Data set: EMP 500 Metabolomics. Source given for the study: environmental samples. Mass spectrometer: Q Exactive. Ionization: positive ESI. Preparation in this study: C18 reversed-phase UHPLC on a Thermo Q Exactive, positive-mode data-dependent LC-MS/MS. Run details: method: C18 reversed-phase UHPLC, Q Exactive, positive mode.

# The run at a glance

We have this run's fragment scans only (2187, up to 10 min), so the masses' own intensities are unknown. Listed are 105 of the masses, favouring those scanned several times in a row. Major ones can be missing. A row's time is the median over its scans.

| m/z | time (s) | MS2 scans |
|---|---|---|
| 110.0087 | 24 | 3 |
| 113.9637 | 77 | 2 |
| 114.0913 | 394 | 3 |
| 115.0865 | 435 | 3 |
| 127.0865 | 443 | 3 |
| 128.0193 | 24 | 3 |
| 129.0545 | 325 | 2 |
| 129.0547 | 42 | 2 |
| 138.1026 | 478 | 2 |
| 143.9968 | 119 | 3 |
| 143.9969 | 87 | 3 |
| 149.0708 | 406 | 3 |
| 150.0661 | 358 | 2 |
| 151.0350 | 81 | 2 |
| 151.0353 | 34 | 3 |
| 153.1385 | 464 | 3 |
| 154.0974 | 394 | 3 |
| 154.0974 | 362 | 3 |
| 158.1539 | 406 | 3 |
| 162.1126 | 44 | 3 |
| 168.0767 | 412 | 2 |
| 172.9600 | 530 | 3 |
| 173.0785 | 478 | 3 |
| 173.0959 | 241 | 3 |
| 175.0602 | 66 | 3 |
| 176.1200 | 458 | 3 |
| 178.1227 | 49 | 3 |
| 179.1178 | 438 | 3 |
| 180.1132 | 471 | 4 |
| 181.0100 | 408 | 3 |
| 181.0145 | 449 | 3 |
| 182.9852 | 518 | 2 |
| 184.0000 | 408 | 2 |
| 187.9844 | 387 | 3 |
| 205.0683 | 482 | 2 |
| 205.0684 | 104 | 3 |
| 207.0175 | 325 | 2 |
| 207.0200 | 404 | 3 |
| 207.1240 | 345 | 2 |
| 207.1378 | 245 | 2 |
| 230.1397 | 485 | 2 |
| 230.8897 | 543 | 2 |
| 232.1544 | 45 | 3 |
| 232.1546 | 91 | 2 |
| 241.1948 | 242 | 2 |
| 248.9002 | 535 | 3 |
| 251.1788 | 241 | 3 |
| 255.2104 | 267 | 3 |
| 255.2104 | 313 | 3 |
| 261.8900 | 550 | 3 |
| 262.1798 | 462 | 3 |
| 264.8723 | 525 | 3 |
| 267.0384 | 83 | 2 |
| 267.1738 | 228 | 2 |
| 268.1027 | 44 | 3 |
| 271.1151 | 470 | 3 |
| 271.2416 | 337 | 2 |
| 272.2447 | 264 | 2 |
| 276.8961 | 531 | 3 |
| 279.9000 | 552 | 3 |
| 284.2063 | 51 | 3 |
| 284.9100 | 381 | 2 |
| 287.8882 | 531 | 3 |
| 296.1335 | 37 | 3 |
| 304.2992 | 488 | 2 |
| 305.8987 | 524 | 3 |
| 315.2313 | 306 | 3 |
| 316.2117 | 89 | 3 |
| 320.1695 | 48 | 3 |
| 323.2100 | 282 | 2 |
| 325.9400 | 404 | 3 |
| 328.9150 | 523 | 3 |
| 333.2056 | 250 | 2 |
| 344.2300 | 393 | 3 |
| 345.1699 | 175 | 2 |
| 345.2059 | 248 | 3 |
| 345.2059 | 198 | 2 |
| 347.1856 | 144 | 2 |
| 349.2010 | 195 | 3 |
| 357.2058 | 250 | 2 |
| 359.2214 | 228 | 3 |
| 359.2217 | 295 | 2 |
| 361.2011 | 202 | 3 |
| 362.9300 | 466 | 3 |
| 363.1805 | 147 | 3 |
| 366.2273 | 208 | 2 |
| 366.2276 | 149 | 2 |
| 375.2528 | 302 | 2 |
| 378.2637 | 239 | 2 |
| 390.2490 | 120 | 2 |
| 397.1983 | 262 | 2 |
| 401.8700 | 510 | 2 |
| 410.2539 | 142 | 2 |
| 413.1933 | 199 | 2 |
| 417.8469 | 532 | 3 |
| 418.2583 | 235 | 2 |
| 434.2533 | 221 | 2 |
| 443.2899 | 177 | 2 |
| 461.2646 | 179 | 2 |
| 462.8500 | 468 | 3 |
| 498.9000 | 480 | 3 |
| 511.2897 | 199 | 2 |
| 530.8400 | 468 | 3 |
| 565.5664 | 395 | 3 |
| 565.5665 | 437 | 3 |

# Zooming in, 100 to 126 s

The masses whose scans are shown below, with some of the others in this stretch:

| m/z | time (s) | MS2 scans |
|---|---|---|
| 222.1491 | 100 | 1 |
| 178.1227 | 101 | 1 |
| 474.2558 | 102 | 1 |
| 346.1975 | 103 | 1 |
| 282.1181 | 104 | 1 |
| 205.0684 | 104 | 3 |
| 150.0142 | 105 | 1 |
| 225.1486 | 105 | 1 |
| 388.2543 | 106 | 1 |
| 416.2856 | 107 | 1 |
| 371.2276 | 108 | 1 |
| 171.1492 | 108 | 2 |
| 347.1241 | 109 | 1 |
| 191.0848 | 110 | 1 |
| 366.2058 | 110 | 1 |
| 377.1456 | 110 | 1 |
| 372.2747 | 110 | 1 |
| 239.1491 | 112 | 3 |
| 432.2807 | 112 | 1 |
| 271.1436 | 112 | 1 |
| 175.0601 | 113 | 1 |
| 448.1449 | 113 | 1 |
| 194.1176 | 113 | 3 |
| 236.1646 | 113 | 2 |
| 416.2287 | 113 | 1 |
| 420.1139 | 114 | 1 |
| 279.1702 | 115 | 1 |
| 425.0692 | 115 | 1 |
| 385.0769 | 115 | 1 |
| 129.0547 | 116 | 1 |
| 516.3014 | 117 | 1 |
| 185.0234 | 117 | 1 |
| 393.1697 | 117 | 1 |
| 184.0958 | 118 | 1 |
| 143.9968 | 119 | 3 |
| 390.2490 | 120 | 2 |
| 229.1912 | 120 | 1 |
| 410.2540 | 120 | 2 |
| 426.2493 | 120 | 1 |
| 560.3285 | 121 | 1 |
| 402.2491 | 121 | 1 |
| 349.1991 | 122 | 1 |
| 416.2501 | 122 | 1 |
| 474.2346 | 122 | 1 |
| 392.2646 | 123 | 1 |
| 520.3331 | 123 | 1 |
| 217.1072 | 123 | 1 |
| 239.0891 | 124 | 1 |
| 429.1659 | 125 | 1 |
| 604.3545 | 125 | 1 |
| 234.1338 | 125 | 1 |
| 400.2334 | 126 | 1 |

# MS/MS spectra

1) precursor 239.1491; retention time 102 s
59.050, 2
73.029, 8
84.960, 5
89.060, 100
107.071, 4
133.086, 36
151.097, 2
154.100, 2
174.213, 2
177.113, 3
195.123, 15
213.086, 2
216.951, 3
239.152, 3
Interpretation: Likely pentaethylene glycol, OCCOCCOCCOCCOCCO (C10H22O6, [M+H]+).
Candidates for C10H22O6 [M+H]+, with the chance of each: pentaethylene glycol, OCCOCCOCCOCCOCCO (86%); other (14%)
Fragment ions: 73.029 C3H5O2+; 89.060 C4H9O2+ (piece *CCOCCO); 133.086 C6H13O3+ (piece *CCOCCOCCO); 195.123 C8H19O5+; 239.152 precursor

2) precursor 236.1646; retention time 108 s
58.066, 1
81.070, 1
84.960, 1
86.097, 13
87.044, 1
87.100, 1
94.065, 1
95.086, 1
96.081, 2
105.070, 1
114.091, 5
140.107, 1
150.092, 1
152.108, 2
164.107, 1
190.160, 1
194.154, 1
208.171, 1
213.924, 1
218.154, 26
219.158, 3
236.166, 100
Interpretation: Composition C14H22NO2+; not identified further. This scan alone may not settle the call.
Candidates for C14H21NO2 [M+H]+, with the chance of each: CC=CC=C1C=CC2NCC(CC)C(O)C12O (14%); JBIR-54, CCC=CC=CC(C)(O)C1=CC(=O)CC(C)N1 (8%); CC1(C)CC(=O)C(=CN2CCCCC2)C(=O)C1 (5%); 7-ethyl-1-azatricyclo[6.4.1.04,13]tridecane-6,12-dione, CCC1C(=O)CC2CCN3C(=O)CCCC1C23 (5%); CC1CCCC(C2C(=O)CC(C)(C)CC2=O)=N1 (3%); other (65%)
Fragment ions: 86.097 C5H12N+; 87.044 C4H7O2+; 95.086 C7H11+; 96.081 C6H10N+; 114.091 C6H12NO+; 152.108 C9H14NO+; 194.154 C12H20NO+; 208.171 C13H22NO+; 218.154 C14H20NO+; 236.166 precursor

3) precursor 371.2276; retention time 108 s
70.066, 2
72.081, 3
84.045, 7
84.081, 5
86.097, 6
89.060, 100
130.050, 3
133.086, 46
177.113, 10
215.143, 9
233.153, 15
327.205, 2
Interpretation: Likely Octaethylene glycol, OCCOCCOCCOCCOCCOCCOCCOCCO (C16H34O9, [M+H]+).
Candidates for C16H34O9 [M+H]+, with the chance of each: Octaethylene glycol, OCCOCCOCCOCCOCCOCCOCCOCCO (70%); other (30%)
Fragment ions: 89.060 C4H9O2+ (piece *CCOCCO); 133.086 C6H13O3+ (piece *CCOCCOCCO); 177.113 C8H17O4+ (piece *CCOCCOCCOCCO)

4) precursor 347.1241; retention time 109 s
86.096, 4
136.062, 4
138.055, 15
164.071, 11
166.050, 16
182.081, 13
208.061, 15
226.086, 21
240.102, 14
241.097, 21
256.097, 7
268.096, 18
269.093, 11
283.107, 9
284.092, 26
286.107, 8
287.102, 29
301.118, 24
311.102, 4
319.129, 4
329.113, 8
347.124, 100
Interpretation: Tentative composition C17H19N2O6+.
Fragment ions: 86.096 C5H12N+; 138.055 C7H8NO2+; 164.071 C9H10NO2+; 166.050 C8H8NO3+; 182.081 C9H12NO3+; 208.061 C10H10NO4+; 226.086 C14H12NO2+; 240.102 C15H14NO2+; 241.097 C14H13N2O2+; 256.097 C15H14NO3+; 268.096 C16H14NO3+; 269.093 C15H13N2O3+; 283.107 C16H15N2O3+; 284.092 C16H14NO4+; 286.107 C16H16NO4+; 287.102 C15H15N2O4+; 301.118 C16H17N2O4+; 311.102 C17H15N2O4+; 319.129 C16H19N2O5+; 329.113 C17H17N2O5+; 347.124 precursor

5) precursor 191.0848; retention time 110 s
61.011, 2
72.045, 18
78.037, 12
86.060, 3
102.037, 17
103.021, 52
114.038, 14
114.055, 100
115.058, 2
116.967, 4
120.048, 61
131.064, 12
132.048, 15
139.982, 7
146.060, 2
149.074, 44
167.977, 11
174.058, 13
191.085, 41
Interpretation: Composition C7H15N2O2S+; not identified further.
Fragment ions: 72.045 C3H6NO+; 78.037 C2H8NS+; 102.037 C4H8NS+; 103.021 C4H7OS+; 114.038 C5H8NS+; 114.055 C5H8NO2+; 120.048 C4H10NOS+; 131.064 C5H11N2S+; 132.048 C5H10NOS+; 149.074 C5H13N2OS+; 174.058 C7H12NO2S+; 191.085 precursor

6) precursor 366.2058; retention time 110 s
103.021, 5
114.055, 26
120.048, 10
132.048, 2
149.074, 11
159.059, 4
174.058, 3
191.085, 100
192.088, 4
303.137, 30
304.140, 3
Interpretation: Candidate ion formulas, none certain: C15H32N3O5S+, score 0.55. If right, neutral C15H31N3O5S, [M+H]+. Under C15H32N3O5S+: fragments: 303.137 C13H23N2O4S+, 149.074 C5H13N2OS+, 120.048 C4H10NOS+, 114.055 C5H8NO2+, 103.021 C4H7OS+.

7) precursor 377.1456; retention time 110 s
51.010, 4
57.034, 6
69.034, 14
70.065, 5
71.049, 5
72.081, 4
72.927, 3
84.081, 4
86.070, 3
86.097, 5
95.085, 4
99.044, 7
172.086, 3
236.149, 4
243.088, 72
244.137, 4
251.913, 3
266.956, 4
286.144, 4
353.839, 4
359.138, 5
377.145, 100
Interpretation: [M+H]+ of C17H20N4O6. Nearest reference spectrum Riboflavin, Cc1cc2nc3c(O)nc(=O)nc-3n(CC(O)C(O)C(O)CO)c2cc1C; the fit is partial, so an isomer is as likely.
Fragment ions: 57.034 C3H5O+; 69.034 C4H5O+; 71.049 C4H7O+; 99.044 C5H7O2+; 172.086 C10H10N3+; 377.145 precursor

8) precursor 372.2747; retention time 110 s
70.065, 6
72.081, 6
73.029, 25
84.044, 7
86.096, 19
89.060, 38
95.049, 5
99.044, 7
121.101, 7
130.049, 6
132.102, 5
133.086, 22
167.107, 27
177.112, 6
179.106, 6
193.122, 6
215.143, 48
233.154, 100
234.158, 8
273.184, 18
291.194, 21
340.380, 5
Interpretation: Fragments with one fitting formula: 130.049 C5H8NO3+, 121.101 C9H13+, 99.044 C5H7O2+, 95.049 C6H7O+, 89.060 C4H9O2+, 86.096 C5H12N+, 84.044 C4H6NO+, 73.029 C3H5O2+, 72.081 C4H10N+, 70.065 C4H8N+. Commonly read as 89.060 (polyethylene glycol unit), 86.096 (leucine or isoleucine immonium), though other structures fit. Candidate ion formulas, none certain: C20H38NO5+, score 0.38.

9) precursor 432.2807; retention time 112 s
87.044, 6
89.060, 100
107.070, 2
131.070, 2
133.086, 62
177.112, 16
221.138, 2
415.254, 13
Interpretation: Likely Nonaethylene glycol, OCCOCCOCCOCCOCCOCCOCCOCCOCCO (C18H38O10, [M+NH4]+). Likely class: Organooxygen compounds.
Candidates for C18H38O10 [M+NH4]+, with the chance of each: Nonaethylene glycol, OCCOCCOCCOCCOCCOCCOCCOCCOCCO (88%); other (12%)
Fragment ions: 87.044 C4H7O2+; 89.060 C4H9O2+ (piece *CCOCCO); 133.086 C6H13O3+ (piece *CCOCCOCCO); 177.112 C8H17O4+ (piece *CCOCCOCCOCCO); 415.254 C18H39O10+

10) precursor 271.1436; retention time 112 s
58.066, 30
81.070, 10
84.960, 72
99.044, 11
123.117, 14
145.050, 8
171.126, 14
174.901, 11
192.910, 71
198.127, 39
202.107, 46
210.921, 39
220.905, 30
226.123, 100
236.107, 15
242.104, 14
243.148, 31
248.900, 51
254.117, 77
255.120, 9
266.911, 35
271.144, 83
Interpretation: Composition C16H19N2O2+; not identified further.

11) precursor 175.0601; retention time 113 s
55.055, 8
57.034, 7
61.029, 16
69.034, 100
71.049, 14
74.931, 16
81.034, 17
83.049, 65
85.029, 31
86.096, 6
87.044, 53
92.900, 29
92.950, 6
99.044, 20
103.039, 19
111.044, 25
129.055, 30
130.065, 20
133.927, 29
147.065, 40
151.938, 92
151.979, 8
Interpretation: C7H11O5+; most likely C7H10O5 as [M+H]+. No structure assigned.
Candidates, with the chance of each: O=COC1COC2C(O)COC12 as [M+H]+ (41%); [2-(3,4-dihydroxyoxolan-2-yl)-2-hydroxyethyl] formate, O=COCC(O)C1OCC(O)C1O as [M+H-H2O]+ (6%); 3,5,10,11-tetraoxatricyclo[6.2.1.02,6]undecan-7-ol, OC1C2COC(O2)C2OCOC12 as [M+H]+ (6%); other (47%)
Fragment ions: 55.055 C4H7+; 57.034 C3H5O+; 61.029 C2H5O2+; 69.034 C4H5O+; 71.049 C4H7O+; 81.034 C5H5O+; 83.049 C5H7O+; 85.029 C4H5O2+; 87.044 C4H7O2+; 99.044 C5H7O2+; 103.039 C4H7O3+; 111.044 C6H7O2+; 129.055 C6H9O3+; 147.065 C6H11O4+

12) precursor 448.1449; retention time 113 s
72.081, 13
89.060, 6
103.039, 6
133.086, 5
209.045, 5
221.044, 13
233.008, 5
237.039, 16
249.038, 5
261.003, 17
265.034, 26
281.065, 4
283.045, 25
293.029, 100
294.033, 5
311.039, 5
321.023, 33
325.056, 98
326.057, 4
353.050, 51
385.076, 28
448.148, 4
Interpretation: Fragments with one fitting formula: 103.039 C4H7O3+, 89.060 C4H9O2+, 72.081 C4H10N+.

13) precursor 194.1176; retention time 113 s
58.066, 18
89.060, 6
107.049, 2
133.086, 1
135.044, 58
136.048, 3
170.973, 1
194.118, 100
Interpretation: C11H16NO2+; most likely C11H16NO2 as [M]+. No structure assigned.
Candidates for C11H16NO2 [M]+, with the chance of each: (4-carboxyphenyl)methyl-trimethylazanium, C[N+](C)(C)Cc1ccc(C(=O)O)cc1 (57%); (3-carboxyphenyl)methyl-trimethylazanium, C[N+](C)(C)Cc1cccc(C(=O)O)c1 (6%); other (37%)
Fragment ions: 58.066 C3H8N+; 107.049 C7H7O+; 135.044 C8H7O2+; 194.118 precursor

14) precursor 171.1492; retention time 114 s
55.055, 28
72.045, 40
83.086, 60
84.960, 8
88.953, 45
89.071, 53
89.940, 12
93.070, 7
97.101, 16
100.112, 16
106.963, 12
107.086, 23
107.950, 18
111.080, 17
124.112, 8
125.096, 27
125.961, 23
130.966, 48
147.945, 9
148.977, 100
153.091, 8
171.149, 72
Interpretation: Tentative composition C9H19N2O+.
Candidates for C9H18N2O [M+H]+, with the chance of each: 1-Cyclohexyl-3-ethylurea, CCNC(=O)NC1CCCCC1 (23%); other (77%)
Fragment ions: 55.055 C4H7+; 72.045 C3H6NO+; 83.086 C6H11+; 89.071 C3H9N2O+; 93.070 C7H9+; 97.101 C7H13+; 100.112 C6H14N+; 107.086 C8H11+; 111.080 C7H11O+; 124.112 C8H14N+; 125.096 C8H13O+; 171.149 precursor

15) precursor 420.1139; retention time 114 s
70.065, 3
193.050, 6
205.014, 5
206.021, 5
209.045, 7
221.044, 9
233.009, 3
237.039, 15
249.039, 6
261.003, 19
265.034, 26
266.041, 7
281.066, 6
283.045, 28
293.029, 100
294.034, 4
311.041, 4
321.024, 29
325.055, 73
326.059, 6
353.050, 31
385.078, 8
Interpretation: No annotation.

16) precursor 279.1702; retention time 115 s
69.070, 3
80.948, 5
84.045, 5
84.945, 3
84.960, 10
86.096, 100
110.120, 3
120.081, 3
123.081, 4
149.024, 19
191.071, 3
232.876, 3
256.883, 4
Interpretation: C15H23N2O3+; most likely C15H22N2O3 as [M+H]+. No structure assigned.
Candidates for C15H22N2O3 [M+H]+, with the chance of each: H-Ile-Phe, CCC(C)C(N)C(=O)NC(Cc1ccccc1)C(=O)O (17%); H-Leu-Phe-OH, CC(C)CC(N)C(=O)NC(Cc1ccccc1)C(=O)O (6%); other (77%)
Fragment ions: 84.045 C4H6NO+; 86.096 C5H12N+; 149.024 C8H5O3+

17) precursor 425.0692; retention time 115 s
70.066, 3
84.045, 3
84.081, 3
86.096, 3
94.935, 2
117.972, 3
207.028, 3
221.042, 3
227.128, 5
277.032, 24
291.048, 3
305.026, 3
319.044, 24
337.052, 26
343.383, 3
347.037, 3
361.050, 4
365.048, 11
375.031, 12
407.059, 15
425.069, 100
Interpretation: Precursor loses H2O to 407.059, C2H4O2 to 365.048. Fragments with one fitting formula: 86.096 C5H12N+, 84.081 C5H10N+, 84.045 C4H6NO+, 70.066 C4H8N+.

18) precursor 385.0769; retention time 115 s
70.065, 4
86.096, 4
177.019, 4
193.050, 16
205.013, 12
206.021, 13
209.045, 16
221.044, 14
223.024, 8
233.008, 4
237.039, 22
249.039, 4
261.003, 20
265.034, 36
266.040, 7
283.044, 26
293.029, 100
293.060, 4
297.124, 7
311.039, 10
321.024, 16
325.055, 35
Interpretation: Tentative composition C16H17O11+.
Fragment ions: 177.019 C9H5O4+; 193.050 C10H9O4+; 206.021 C10H6O5+•; 209.045 C10H9O5+; 221.044 C11H9O5+; 223.024 C10H7O6+; 237.039 C11H9O6+; 265.034 C12H9O7+; 283.044 C12H11O8+; 293.029 C13H9O8+; 311.039 C13H11O9+; 321.024 C14H9O9+; 325.055 C14H13O9+

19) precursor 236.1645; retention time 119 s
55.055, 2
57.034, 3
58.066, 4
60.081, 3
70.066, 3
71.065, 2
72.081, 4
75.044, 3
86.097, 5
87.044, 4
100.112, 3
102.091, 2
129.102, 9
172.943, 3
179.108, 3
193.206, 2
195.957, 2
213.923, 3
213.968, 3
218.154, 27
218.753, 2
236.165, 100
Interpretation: Composition C14H22NO2+; not identified further.
Fragment ions: 55.055 C4H7+; 57.034 C3H5O+; 58.066 C3H8N+; 60.081 C3H10N+; 70.066 C4H8N+; 72.081 C4H10N+; 75.044 C3H7O2+; 86.097 C5H12N+; 87.044 C4H7O2+; 100.112 C6H14N+; 102.091 C5H12NO+; 179.108 C11H15O2+; 218.154 C14H20NO+; 236.165 precursor

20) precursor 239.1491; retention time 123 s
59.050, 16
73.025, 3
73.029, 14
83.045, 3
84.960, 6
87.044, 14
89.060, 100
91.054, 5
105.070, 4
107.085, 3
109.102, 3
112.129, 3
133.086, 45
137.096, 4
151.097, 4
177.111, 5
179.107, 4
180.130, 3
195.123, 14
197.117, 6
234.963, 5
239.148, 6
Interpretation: Likely pentaethylene glycol, OCCOCCOCCOCCOCCO (C10H22O6, [M+H]+).
Candidates for C10H22O6 [M+H]+, with the chance of each: pentaethylene glycol, OCCOCCOCCOCCOCCO (79%); other (21%)
Fragment ions: 59.050 C3H7O+; 73.029 C3H5O2+; 87.044 C4H7O2+; 89.060 C4H9O2+ (piece *CCOCCO); 91.054 C7H7+; 105.070 C8H9+; 133.086 C6H13O3+ (piece *CCOCCOCCO); 137.096 C9H13O+; 151.097 C6H15O4+ (piece *OCCOCCOCCO); 195.123 C8H19O5+; 239.148 precursor

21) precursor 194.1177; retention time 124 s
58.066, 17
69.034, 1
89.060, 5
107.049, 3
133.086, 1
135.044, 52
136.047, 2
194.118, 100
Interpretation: C11H16NO2+; most likely C11H16NO2 as [M]+. No structure assigned.
Candidates for C11H16NO2 [M]+, with the chance of each: (4-carboxyphenyl)methyl-trimethylazanium, C[N+](C)(C)Cc1ccc(C(=O)O)cc1 (57%); (3-carboxyphenyl)methyl-trimethylazanium, C[N+](C)(C)Cc1cccc(C(=O)O)c1 (6%); other (37%)
Fragment ions: 58.066 C3H8N+; 107.049 C7H7O+; 135.044 C8H7O2+; 194.118 precursor

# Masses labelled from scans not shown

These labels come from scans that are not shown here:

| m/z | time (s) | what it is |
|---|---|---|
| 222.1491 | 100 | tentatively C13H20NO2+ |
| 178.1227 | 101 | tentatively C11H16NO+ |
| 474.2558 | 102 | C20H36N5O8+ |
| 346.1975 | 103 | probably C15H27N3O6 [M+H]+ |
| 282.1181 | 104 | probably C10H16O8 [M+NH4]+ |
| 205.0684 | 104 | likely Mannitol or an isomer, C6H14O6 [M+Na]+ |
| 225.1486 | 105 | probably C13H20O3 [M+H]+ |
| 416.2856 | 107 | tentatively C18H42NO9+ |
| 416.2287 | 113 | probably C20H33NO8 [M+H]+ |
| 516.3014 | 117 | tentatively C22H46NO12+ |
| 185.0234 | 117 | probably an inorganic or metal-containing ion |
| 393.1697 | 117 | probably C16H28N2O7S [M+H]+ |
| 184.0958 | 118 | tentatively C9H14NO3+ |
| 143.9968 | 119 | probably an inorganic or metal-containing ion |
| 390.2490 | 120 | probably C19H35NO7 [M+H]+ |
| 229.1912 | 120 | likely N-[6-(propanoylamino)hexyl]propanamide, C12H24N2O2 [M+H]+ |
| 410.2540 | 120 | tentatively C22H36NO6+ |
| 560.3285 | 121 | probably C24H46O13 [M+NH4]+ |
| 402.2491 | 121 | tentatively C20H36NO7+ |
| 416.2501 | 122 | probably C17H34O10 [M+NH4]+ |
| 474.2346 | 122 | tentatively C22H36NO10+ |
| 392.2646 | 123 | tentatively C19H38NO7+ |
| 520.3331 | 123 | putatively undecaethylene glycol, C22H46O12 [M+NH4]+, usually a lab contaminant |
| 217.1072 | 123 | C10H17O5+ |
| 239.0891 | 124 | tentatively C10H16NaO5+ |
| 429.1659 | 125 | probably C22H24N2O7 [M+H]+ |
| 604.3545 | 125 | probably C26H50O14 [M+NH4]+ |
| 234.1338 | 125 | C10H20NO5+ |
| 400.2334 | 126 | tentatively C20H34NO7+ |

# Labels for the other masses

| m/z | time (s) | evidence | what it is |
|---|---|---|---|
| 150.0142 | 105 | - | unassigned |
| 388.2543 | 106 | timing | probably [M+NH4]+ of the molecule that gives 371.2276 (likely Octaethylene glycol), usually a lab contaminant |
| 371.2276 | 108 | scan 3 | likely Octaethylene glycol, C16H34O9 [M+H]+, usually a lab contaminant |
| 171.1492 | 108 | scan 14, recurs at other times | tentatively C9H19N2O+ (perhaps background, or a peak's tail) |
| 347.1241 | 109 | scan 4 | tentatively C17H19N2O6+ |
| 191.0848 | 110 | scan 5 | C7H15N2O2S+ |
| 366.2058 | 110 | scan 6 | unassigned |
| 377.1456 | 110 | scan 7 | tentatively Riboflavin or an isomer, C17H20N4O6 [M+H]+ |
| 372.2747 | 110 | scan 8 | unassigned |
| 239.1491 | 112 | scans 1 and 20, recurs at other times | likely pentaethylene glycol, C10H22O6 [M+H]+, usually a lab contaminant (perhaps background, or a peak's tail) |
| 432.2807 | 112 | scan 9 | likely Nonaethylene glycol, C18H38O10 [M+NH4]+, usually a lab contaminant |
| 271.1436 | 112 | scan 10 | probably C16H19N2O2+ |
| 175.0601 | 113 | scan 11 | probably C7H10O5 [M+H]+ |
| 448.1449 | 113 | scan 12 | unassigned |
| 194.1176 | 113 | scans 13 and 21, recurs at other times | probably C11H16NO2 [M]+ (perhaps background, or a peak's tail) |
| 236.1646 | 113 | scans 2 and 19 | probably C14H22NO2+ |
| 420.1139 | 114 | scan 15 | unassigned |
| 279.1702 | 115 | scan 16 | probably C15H22N2O3 [M+H]+ |
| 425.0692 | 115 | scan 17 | unassigned |
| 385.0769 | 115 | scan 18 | tentatively C16H17O11+ |
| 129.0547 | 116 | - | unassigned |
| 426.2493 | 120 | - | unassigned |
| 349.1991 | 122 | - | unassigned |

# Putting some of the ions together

- At 108 s, 2 masses probably come from one molecule, likely Octaethylene glycol (C16H34O9), usually a lab contaminant: 371.2276 [M+H]+ and 388.2543 [M+NH4]+.